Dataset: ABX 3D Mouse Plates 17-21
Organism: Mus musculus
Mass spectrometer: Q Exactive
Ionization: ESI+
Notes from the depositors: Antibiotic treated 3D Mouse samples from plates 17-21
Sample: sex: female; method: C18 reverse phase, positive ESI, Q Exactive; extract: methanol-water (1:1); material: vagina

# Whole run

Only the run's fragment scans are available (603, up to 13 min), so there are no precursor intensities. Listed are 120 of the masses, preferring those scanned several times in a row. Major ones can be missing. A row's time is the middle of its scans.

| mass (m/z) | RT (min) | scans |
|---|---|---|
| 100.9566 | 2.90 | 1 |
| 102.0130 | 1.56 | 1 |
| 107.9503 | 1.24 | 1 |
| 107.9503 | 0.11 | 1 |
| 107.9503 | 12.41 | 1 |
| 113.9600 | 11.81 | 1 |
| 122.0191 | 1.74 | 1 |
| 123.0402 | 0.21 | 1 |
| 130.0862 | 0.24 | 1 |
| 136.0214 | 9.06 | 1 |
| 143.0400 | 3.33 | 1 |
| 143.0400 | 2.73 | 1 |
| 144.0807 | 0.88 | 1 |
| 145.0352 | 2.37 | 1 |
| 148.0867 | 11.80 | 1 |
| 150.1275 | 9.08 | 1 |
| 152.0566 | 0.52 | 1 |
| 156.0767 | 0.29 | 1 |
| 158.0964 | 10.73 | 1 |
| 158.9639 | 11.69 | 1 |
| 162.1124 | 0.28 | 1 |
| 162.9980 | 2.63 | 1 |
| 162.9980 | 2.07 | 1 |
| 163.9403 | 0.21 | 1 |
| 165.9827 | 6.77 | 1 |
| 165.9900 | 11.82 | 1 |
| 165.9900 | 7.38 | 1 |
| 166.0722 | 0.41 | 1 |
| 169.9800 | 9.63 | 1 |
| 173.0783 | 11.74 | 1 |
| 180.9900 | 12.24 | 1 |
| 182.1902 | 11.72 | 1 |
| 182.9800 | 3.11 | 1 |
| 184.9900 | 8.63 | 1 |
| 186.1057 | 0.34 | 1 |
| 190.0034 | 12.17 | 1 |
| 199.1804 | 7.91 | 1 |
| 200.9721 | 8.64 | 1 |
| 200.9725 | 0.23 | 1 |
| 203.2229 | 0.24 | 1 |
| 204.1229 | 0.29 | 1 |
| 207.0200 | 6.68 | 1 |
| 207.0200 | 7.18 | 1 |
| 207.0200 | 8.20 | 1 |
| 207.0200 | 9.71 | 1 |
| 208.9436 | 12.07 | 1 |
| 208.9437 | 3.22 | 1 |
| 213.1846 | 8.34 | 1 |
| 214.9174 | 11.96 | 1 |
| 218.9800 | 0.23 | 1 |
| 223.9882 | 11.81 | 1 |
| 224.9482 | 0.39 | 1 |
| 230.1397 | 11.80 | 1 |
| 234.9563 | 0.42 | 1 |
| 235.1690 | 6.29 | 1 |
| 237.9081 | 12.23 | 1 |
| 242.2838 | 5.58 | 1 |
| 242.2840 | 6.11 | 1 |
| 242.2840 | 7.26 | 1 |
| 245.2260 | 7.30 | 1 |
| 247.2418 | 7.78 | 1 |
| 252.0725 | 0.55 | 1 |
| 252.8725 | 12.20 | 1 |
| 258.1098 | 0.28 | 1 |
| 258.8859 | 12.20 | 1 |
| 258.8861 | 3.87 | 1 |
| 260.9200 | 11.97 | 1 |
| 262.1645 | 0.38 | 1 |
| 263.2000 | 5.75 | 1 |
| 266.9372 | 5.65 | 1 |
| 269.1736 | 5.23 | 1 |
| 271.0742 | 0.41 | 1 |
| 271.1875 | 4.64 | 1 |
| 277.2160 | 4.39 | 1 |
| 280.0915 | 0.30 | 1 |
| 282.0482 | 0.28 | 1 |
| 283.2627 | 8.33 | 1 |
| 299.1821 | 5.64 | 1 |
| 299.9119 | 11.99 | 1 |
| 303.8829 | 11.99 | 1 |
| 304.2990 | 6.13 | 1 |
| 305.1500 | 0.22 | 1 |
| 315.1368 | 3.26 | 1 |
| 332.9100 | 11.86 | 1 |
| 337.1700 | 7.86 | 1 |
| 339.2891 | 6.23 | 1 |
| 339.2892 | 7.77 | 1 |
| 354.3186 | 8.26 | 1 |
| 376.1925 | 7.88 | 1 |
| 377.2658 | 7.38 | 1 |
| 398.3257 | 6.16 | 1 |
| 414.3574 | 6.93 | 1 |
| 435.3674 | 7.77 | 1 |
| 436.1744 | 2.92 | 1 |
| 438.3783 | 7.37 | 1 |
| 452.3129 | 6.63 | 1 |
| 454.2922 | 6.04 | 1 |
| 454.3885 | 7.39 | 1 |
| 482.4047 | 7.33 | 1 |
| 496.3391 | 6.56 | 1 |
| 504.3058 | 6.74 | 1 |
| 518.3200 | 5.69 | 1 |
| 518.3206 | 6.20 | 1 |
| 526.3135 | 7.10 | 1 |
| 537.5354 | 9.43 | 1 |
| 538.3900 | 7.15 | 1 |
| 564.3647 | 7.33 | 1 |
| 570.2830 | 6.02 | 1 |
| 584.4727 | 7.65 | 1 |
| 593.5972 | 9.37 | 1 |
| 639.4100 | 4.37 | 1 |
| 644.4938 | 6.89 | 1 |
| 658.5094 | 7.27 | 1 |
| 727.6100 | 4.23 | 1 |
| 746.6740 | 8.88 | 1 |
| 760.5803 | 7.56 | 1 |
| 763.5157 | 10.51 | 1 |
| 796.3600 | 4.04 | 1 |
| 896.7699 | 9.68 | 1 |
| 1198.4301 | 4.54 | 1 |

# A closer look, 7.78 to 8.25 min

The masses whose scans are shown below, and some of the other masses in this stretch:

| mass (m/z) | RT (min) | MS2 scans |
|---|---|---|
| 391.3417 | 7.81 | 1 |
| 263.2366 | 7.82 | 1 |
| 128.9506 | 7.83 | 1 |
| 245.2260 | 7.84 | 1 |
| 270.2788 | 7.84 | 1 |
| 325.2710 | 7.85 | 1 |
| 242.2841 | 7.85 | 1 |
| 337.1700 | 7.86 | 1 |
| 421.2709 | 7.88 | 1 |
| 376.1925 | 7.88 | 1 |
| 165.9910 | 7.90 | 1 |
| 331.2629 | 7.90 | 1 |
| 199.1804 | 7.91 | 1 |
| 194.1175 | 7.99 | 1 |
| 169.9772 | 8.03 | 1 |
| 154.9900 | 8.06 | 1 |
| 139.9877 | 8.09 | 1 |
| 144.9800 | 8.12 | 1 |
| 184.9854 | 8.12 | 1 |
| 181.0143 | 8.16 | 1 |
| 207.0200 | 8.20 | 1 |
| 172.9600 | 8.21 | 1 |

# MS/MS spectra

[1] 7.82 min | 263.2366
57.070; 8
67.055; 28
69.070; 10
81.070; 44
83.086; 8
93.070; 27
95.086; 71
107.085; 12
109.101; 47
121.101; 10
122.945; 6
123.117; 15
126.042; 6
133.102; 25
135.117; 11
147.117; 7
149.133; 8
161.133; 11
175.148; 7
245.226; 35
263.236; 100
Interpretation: Fragment formulas: 245.226 C18H29+, 109.101 C8H13+, 95.086 C7H11+, 81.070 C6H9+. Ion formula C18H31O+; adduct and structure open. Estimated probability 1.00. Likely class: Fatty Acyls.

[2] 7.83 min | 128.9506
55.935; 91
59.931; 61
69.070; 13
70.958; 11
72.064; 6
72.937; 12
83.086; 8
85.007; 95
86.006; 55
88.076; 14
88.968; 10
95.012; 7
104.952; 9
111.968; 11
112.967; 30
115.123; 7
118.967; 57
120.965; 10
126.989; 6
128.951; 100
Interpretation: Reads as inorganic or metal-containing ion. Estimated probability 0.80.

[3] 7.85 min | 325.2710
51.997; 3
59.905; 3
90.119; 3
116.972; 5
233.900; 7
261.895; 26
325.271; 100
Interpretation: Ion formula C18H38NaO3+; adduct and structure open. This ion alone may not settle the call.

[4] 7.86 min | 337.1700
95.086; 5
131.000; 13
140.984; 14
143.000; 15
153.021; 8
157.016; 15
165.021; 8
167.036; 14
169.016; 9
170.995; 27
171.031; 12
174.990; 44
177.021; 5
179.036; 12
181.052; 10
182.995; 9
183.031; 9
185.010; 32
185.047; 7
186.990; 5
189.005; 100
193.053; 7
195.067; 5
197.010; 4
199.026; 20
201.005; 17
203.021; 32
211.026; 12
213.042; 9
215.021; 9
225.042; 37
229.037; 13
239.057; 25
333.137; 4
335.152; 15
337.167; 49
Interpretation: Likely nickel adduct ion: NiC15H35O2S+. Estimated probability 0.66.

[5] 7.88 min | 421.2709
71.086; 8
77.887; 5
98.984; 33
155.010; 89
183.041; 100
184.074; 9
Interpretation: Peaks explained: 183.041 C5H12O5P+, 155.010 C3H8O5P+. Ion formula probably C21H42O6P+. Estimated probability 0.58.

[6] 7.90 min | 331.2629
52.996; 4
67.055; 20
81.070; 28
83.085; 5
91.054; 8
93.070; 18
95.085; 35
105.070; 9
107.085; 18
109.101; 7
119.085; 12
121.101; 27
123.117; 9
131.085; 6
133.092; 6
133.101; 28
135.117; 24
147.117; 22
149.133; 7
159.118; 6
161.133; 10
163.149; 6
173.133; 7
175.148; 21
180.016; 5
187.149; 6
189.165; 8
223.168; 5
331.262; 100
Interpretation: Fragment formulas: 133.101 C10H13+, 121.101 C9H13+, 95.085 C7H11+, 81.070 C6H9+. A weak lead: FA 22:4;O, C22H36O3, [M+H-H2O]+. Estimated probability 0.81.

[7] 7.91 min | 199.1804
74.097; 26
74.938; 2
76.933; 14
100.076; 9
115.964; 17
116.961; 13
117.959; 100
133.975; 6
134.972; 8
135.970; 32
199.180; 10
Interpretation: C11H23N2O+; most likely C11H22N2O as [M+H]+. No structure assigned. Some main peaks are unassigned, so the spectrum may be mixed.

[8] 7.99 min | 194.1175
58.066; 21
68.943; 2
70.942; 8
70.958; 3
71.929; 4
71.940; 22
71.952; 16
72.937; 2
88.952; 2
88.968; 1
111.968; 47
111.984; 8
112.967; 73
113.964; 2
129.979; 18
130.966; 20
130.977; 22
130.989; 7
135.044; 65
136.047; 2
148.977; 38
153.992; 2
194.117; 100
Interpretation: Ion formula C11H16NO2+; adduct and structure open. Some main peaks are unassigned, so the spectrum may be mixed.

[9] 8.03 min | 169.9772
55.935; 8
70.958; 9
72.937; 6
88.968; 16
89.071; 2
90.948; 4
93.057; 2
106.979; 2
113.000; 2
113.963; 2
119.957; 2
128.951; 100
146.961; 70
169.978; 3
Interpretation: Reads as inorganic or metal-containing ion. Estimated probability 0.80.

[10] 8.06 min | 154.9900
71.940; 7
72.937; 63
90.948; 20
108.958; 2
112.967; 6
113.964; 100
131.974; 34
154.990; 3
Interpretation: Reads as inorganic or metal-containing ion. Estimated probability 0.80.

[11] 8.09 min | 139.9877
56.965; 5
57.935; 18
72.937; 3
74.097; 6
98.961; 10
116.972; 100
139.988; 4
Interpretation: Reads as inorganic or metal-containing ion. This scan alone may not settle the call. Estimated probability 0.78.

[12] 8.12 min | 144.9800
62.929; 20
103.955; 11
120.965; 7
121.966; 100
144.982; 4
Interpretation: Reads as inorganic or metal-containing ion. This scan alone may not settle the call. Estimated probability 0.78.

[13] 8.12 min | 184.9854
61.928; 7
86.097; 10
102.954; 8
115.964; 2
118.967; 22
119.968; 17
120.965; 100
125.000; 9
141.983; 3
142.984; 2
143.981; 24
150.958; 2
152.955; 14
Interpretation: Reads as inorganic or metal-containing ion. Estimated probability 0.80.

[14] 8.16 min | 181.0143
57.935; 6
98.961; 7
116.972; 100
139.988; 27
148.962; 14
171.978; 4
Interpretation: Reads as inorganic or metal-containing ion. Estimated probability 0.80.

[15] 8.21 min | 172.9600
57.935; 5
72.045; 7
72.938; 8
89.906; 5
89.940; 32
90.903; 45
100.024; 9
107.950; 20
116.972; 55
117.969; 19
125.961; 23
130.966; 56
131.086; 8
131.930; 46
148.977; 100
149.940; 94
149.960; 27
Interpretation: Reads as inorganic or metal-containing ion. Estimated probability 0.80.

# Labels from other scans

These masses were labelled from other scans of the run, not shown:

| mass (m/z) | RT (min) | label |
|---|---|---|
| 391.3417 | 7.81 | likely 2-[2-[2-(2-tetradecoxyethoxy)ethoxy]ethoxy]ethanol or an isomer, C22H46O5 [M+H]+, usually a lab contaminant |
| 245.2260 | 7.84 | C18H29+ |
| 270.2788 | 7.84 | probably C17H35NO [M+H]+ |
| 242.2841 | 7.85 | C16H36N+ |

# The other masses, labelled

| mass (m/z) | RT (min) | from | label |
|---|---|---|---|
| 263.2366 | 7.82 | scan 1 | C18H31O+ |
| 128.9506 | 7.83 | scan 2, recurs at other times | probably an inorganic or metal-containing ion (perhaps background, or a peak's tail) |
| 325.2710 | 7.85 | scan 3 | probably C18H38NaO3+ |
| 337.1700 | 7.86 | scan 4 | probably a nickel adduct ion |
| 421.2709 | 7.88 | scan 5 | tentatively C21H42O6P+ |
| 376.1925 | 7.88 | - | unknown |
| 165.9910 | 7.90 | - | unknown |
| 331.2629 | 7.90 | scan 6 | tentatively FA 22:4;O, C22H36O3 [M+H-H2O]+ |
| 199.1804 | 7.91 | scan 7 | probably C11H22N2O [M+H]+ (the spectrum may be mixed) |
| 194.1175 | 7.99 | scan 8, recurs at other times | probably C11H16NO2+ (the spectrum may be mixed) (perhaps background, or a peak's tail) |
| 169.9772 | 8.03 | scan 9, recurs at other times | probably an inorganic or metal-containing ion (perhaps background, or a peak's tail) |
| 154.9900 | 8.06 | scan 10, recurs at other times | probably an inorganic or metal-containing ion (perhaps background, or a peak's tail) |
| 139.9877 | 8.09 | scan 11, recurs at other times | probably an inorganic or metal-containing ion (perhaps background, or a peak's tail) |
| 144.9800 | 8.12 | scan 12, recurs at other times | probably an inorganic or metal-containing ion (perhaps background, or a peak's tail) |
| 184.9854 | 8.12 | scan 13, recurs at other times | probably an inorganic or metal-containing ion (perhaps background, or a peak's tail) |
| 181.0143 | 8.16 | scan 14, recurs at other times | probably an inorganic or metal-containing ion (perhaps background, or a peak's tail) |
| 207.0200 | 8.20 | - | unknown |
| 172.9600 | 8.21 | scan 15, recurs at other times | probably an inorganic or metal-containing ion (perhaps background, or a peak's tail) |